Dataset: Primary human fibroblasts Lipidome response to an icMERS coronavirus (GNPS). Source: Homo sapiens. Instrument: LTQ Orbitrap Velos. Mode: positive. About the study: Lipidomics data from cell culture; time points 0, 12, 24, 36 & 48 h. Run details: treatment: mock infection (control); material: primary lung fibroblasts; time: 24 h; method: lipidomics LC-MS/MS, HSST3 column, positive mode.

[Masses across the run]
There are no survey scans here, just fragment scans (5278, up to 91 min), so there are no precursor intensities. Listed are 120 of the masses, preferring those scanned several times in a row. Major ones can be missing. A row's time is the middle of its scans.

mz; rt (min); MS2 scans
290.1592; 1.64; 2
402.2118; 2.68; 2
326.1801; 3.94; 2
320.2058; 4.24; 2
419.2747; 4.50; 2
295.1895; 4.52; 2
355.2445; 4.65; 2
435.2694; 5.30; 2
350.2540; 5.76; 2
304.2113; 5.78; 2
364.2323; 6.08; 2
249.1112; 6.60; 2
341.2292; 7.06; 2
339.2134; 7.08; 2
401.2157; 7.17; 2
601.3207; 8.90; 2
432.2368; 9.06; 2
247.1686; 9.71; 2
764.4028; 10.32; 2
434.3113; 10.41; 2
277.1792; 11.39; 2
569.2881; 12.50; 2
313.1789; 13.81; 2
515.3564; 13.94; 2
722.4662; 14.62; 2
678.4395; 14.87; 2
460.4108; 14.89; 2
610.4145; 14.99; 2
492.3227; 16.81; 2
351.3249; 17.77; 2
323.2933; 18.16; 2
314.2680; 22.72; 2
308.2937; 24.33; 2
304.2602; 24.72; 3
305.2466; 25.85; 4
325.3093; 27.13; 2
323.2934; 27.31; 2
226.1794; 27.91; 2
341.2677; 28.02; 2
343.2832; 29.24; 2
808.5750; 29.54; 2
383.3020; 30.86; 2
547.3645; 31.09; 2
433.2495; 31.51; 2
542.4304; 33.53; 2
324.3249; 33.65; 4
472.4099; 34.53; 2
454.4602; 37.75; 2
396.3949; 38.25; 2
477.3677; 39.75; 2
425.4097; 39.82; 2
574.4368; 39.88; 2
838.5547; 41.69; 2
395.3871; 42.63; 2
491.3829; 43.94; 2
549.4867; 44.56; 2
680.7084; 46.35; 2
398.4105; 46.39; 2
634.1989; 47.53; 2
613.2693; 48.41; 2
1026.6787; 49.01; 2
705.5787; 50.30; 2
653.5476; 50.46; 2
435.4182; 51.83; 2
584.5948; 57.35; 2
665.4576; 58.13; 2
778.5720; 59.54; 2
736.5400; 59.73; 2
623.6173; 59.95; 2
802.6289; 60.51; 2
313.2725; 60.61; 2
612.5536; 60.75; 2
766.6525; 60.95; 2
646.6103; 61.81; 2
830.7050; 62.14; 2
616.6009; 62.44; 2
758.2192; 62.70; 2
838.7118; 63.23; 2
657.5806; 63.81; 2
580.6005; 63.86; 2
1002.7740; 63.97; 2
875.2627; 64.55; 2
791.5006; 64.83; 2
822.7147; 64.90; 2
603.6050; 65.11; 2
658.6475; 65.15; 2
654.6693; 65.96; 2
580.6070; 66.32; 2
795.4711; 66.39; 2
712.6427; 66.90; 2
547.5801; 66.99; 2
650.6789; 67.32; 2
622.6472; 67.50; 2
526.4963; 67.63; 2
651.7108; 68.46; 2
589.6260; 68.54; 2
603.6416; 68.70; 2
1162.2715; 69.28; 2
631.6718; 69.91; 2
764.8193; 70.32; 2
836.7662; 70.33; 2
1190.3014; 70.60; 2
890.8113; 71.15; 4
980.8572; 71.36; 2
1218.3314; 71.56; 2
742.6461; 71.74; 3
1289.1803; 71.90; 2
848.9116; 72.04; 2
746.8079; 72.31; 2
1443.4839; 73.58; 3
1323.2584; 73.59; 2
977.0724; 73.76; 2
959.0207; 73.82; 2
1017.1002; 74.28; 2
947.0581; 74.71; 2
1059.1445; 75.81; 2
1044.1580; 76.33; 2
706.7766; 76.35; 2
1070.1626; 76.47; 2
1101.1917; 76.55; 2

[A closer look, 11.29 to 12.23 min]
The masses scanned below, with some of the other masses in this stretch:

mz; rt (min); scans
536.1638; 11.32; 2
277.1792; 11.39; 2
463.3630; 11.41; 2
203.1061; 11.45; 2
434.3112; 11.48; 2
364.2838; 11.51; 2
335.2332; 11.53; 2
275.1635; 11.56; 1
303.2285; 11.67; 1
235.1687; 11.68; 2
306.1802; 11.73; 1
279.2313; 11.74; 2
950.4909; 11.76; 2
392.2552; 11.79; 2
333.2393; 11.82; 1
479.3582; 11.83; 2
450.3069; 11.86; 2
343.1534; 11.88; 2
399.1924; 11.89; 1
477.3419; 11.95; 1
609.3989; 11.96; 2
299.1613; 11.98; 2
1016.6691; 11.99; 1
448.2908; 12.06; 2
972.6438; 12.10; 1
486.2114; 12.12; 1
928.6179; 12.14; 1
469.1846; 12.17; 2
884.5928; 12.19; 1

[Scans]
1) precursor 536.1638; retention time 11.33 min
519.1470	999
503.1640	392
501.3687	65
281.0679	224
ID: Reads as siloxane background ion. This scan alone may not settle the call.

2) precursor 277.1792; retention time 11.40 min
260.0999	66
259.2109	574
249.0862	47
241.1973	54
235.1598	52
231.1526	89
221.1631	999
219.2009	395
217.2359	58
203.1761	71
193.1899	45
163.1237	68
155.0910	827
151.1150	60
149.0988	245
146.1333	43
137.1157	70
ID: Ion formula C17H25O3+; adduct and structure open. This scan alone may not settle the call. Much of the strong signal is not assigned to this ion.

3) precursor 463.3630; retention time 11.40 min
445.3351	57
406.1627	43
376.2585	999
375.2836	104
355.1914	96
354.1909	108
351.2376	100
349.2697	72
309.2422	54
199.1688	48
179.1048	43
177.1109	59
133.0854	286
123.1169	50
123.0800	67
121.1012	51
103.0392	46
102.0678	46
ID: Fragments with one fitting formula: 121.1012 C9H13+. Ranked ion formulas (unconfirmed): C26H47N4O3+, score 0.11. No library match.

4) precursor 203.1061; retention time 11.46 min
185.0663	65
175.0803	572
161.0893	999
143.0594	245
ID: Ion formula C13H15O2+; adduct and structure open. This scan alone may not settle the call. Much of the strong signal is not assigned to this ion.

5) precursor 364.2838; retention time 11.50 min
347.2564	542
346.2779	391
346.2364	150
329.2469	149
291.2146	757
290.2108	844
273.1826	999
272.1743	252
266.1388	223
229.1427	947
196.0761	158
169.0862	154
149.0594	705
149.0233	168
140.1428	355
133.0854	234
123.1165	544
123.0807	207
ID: Best ion formula, uncertain: C22H38NO3+. This scan alone may not settle the call.

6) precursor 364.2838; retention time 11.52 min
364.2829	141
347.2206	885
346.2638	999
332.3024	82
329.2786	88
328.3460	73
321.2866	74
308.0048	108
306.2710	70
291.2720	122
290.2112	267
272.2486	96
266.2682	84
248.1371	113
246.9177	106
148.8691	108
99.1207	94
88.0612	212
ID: Best ion formula, uncertain: C22H38NO3+. Much of the strong signal is not assigned to this ion.

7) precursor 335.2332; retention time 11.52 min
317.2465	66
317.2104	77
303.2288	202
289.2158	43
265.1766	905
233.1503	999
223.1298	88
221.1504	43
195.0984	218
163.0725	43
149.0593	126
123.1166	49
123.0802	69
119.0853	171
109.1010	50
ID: Fragments with one fitting formula: 123.0802 C8H11O+, 119.0853 C9H11+. No formula scored well. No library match.

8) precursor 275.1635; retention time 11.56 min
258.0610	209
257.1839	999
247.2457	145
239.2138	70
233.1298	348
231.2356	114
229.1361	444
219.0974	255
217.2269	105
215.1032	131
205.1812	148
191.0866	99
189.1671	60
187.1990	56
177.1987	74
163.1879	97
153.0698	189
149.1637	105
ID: Best ion formula, uncertain: C17H23O3+. This scan alone may not settle the call. Much of the strong signal is not assigned to this ion.

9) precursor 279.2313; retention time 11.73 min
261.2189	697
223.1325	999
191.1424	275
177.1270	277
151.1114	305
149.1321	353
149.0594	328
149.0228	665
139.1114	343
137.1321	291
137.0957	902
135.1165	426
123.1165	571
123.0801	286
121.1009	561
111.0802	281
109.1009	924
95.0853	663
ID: Ion formula C18H31O2+; adduct and structure open.
Peak formulas, by exact mass:
95.0853 C7H11+
109.1009 C8H13+
111.0802 C7H11O+
121.1009 C9H13+
123.0801 C8H11O+
123.1165 C9H15+
135.1165 C10H15+
137.0957 C9H13O+
137.1321 C10H17+
139.1114 C9H15O+
149.1321 C11H17+
151.1114 C10H15O+
177.1270 C12H17O+
191.1424 C13H19O+ (C5H12O lost)

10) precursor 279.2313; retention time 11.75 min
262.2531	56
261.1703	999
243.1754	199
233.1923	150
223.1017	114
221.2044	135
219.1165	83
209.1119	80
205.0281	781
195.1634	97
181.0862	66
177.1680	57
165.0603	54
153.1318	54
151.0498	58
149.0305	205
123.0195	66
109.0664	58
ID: Ion formula C18H31O2+; adduct and structure open. This scan alone may not settle the call. Much of the strong signal is not assigned to this ion.

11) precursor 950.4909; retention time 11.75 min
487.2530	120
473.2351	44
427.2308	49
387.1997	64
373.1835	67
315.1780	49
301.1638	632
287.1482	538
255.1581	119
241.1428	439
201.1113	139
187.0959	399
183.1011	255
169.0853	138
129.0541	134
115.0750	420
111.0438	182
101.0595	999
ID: Best ion formula, uncertain: C45H76NO20+.
Peak formulas, by exact mass:
101.0595 C5H9O2+
111.0438 C6H7O2+
115.0750 C6H11O2+
129.0541 C6H9O3+
169.0853 C9H13O3+
183.1011 C10H15O3+
187.0959 C9H15O4+
201.1113 C10H17O4+
241.1428 C13H21O4+
255.1581 C14H23O4+
287.1482 C14H23O6+
301.1638 C15H25O6+
315.1780 C16H27O6+
373.1835 C18H29O8+
387.1997 C19H31O8+
427.2308 C22H35O8+
473.2351 C23H37O10+
487.2530 C24H39O10+

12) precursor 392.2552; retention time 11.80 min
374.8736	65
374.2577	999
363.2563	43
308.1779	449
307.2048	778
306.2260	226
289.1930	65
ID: Ion formula C21H34N3O4+; adduct and structure open. This scan alone may not settle the call.

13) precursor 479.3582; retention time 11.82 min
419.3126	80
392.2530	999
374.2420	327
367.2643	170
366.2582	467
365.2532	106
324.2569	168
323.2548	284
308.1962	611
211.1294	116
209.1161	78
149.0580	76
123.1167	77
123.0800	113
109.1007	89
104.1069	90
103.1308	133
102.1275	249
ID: Fragments with one fitting formula: 123.1167 C9H15+, 109.1007 C8H13+, 104.1069 C5H14NO+, 102.1275 C6H16N+. No formula scored well. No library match.

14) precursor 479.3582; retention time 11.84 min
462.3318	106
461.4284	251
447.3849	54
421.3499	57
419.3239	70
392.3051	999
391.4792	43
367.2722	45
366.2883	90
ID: Mass differences fit NH3 to 462.3318. Ranked ion formulas (unconfirmed): C26H47N4O4+, score 0.70. If C26H47N4O4+: assigned product ions: 462.3318 C26H44N3O4+, 419.3239 C25H43N2O3+, 367.2722 C24H35N2O+, 366.2883 C24H36N3+. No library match.

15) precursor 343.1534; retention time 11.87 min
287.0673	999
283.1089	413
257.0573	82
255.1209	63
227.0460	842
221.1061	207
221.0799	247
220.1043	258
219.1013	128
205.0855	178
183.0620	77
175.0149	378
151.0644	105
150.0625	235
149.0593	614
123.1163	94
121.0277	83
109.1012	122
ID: Likely calcium adduct ion: CaC14H27N2O5+.

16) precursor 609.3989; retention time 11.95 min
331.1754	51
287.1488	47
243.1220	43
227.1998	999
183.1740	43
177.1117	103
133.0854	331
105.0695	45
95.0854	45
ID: Ranked ion formulas (unconfirmed): C34H57O9+, score 0.43. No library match.

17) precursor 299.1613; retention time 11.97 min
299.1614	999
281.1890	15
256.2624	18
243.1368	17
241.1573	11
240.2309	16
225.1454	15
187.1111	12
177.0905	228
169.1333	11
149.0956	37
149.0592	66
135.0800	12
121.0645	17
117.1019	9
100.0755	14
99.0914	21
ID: Best ion formula, uncertain: C17H24NaO3+. Another ion of the same compound would help confirm this.
Peak formulas, by exact mass:
121.0645 C8H9O+
135.0800 C9H11O+
149.0592 C9H9O2+
149.0956 C10H13O+
177.0905 C11H13O2+
187.1111 C13H15O+
241.1573 C17H21O+
243.1368 C16H19O2+
299.1614 precursor

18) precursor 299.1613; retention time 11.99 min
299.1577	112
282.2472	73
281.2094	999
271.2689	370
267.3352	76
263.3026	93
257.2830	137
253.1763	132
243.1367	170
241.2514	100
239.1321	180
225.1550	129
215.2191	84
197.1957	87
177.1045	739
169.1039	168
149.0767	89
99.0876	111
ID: Ion formula C17H24NaO3+; adduct and structure open. Another ion of the same compound would help confirm this. Much of the strong signal is not assigned to this ion.

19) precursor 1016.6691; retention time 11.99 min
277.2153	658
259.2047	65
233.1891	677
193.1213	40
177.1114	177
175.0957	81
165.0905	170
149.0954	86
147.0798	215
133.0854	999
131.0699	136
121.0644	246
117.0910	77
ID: Ion C50H98NO19+, likely [M+NH4]+ of C50H94O19; structure open.
Chance of each structure for C50H94O19 [M+NH4]+:
CC(C)(C)CC(C)(C)c1ccc(OCCOCCOCCOCCOCCOCCOCCOCCOCCOCCOCCOCCOCCOCCOCCOCCOCCOCCO)cc1 0.16
CCCCCCCCc1ccc(OCCOCCOCCOCCOCCOCCOCCOCCOCCOCCOCCOCCOCCOCCOCCOCCOCCOCCO)cc1 0.16
something else 0.68
Peak formulas, by exact mass:
117.0910 C6H13O2+
121.0644 C8H9O+
131.0699 C6H11O3+
133.0854 C6H13O3+
147.0798 C10H11O+
149.0954 C10H13O+
165.0905 C10H13O2+
175.0957 C8H15O4+
177.1114 C8H17O4+
193.1213 C12H17O2+
233.1891 C16H25O+
259.2047 C18H27O+
277.2153 C18H29O2+

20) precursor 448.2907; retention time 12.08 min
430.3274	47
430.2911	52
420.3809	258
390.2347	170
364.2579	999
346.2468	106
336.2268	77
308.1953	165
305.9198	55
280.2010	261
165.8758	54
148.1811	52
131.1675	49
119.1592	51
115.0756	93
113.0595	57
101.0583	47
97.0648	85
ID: Fragments with one fitting formula: 115.0756 C6H11O2+, 113.0595 C6H9O2+, 97.0648 C6H9O+. No formula scored well. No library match.

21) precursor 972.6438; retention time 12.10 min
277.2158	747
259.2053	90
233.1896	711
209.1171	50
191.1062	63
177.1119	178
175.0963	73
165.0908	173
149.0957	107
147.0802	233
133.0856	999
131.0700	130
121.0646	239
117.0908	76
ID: Ion C48H94NO18+, likely [M+NH4]+ of C48H90O18; structure open.
Chance of each structure for C48H90O18 [M+NH4]+:
CC(C)(C)CC(C)(C)c1ccc(OCCOCCOCCOCCOCCOCCOCCOCCOCCOCCOCCOCCOCCOCCOCCOCCOCCO)cc1 0.20
CCCCCCCCc1ccc(OCCOCCOCCOCCOCCOCCOCCOCCOCCOCCOCCOCCOCCOCCOCCOCCOCCO)cc1 0.18
something else 0.62
Peak formulas, by exact mass:
117.0908 C6H13O2+
121.0646 C8H9O+
131.0700 C6H11O3+
133.0856 C6H13O3+
147.0802 C10H11O+
149.0957 C10H13O+
165.0908 C10H13O2+
175.0963 C8H15O4+
177.1119 C8H17O4+
191.1062 C12H15O2+
209.1171 C12H17O3+
233.1896 C16H25O+
259.2053 C18H27O+
277.2158 C18H29O2+

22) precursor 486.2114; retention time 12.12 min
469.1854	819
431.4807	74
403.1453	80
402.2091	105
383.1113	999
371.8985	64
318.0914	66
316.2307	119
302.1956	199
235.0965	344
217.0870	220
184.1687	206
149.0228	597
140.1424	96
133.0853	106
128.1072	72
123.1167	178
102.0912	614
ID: Best ion formula, uncertain: C26H32NO8+.
Peak formulas, by exact mass:
123.1167 C9H15+
133.0853 C6H13O3+
149.0228 C8H5O3+
184.1687 C11H22NO+
217.0870 C16H11N+•
235.0965 C13H15O4+
383.1113 C21H19O7+
469.1854 C26H29O8+ (NH3 lost)

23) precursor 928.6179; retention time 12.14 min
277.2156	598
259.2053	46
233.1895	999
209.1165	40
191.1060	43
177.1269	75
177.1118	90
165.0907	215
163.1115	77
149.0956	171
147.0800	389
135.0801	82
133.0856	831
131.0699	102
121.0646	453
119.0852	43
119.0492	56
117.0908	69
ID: Ion C46H90NO17+, likely [M+NH4]+ of C46H86O17; structure open.
Chance of each structure for C46H86O17 [M+NH4]+:
CC(C)(C)CC(C)(C)c1ccc(OCCOCCOCCOCCOCCOCCOCCOCCOCCOCCOCCOCCOCCOCCOCCOCCO)cc1 0.27
CCCCCCCCc1ccc(OCCOCCOCCOCCOCCOCCOCCOCCOCCOCCOCCOCCOCCOCCOCCOCCO)cc1 0.13
something else 0.60
Peak formulas, by exact mass:
117.0908 C6H13O2+
119.0492 C8H7O+
119.0852 C9H11+
121.0646 C8H9O+
131.0699 C6H11O3+
133.0856 C6H13O3+
135.0801 C9H11O+
147.0800 C10H11O+
149.0956 C10H13O+
163.1115 C11H15O+
165.0907 C10H13O2+
177.1118 C8H17O4+
177.1269 C12H17O+
191.1060 C12H15O2+
209.1165 C12H17O3+
233.1895 C16H25O+
259.2053 C18H27O+
277.2156 C18H29O2+

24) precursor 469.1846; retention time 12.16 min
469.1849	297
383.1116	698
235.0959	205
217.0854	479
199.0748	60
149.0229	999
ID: Best ion formula, uncertain: C26H29O8+.
Peak formulas, by exact mass:
149.0229 C8H5O3+
199.0748 C13H11O2+
217.0854 C13H13O3+
235.0959 C13H15O4+
383.1116 C21H19O7+ (C5H10O lost)
469.1849 precursor

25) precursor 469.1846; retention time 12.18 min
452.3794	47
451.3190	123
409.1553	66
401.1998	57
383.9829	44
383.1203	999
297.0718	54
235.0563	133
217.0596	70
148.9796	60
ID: Best ion formula, uncertain: C26H29O8+. Another ion of the same compound would help confirm this. Much of the strong signal is not assigned to this ion.

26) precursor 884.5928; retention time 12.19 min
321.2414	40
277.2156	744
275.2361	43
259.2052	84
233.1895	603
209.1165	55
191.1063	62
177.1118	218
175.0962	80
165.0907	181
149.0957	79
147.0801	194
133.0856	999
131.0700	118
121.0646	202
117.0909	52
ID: Ion C44H86NO16+, likely [M+NH4]+ of C44H82O16; structure open.
Chance of each structure for C44H82O16 [M+NH4]+:
CC(C)(C)CC(C)(C)c1ccc(OCCOCCOCCOCCOCCOCCOCCOCCOCCOCCOCCOCCOCCOCCOCCO)cc1 0.31
CCCCCCCCc1ccc(OCCOCCOCCOCCOCCOCCOCCOCCOCCOCCOCCOCCOCCOCCOCCO)cc1 0.12
something else 0.57
Peak formulas, by exact mass:
117.0909 C6H13O2+
121.0646 C8H9O+
131.0700 C6H11O3+
133.0856 C6H13O3+
147.0801 C10H11O+
149.0957 C10H13O+
165.0907 C10H13O2+
175.0962 C8H15O4+
177.1118 C8H17O4+
191.1063 C12H15O2+
209.1165 C12H17O3+
233.1895 C16H25O+
259.2052 C18H27O+
275.2361 C19H31O+
277.2156 C18H29O2+
321.2414 C20H33O3+

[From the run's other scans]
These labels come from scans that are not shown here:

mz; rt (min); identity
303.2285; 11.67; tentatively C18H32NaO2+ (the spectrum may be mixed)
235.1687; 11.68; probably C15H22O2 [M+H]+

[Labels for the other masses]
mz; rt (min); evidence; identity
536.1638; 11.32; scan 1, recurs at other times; probably a siloxane background ion (perhaps background, or a peak's tail)
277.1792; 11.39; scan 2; probably C17H25O3+ (the spectrum may be mixed)
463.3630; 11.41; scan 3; unknown
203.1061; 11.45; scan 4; probably C13H15O2+ (the spectrum may be mixed)
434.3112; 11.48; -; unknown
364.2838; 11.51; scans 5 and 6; tentatively C22H38NO3+
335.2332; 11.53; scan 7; unknown
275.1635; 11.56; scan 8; tentatively C17H23O3+ (the spectrum may be mixed)
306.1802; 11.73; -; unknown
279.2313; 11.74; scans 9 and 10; C18H31O2+
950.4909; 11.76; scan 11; tentatively C45H76NO20+
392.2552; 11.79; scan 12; probably C21H34N3O4+
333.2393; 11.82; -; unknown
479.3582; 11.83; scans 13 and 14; unknown
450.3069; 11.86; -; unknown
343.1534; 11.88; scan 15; probably a calcium adduct ion
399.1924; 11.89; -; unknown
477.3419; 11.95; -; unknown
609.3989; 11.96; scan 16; unknown
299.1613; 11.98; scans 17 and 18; tentatively C17H24NaO3+
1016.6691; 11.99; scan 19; probably C50H94O19 [M+NH4]+
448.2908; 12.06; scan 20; unknown
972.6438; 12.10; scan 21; probably C48H90O18 [M+NH4]+
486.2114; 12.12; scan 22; tentatively C26H32NO8+
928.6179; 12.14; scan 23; probably C46H86O17 [M+NH4]+
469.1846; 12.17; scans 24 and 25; tentatively C26H29O8+
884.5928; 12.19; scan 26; probably C44H82O16 [M+NH4]+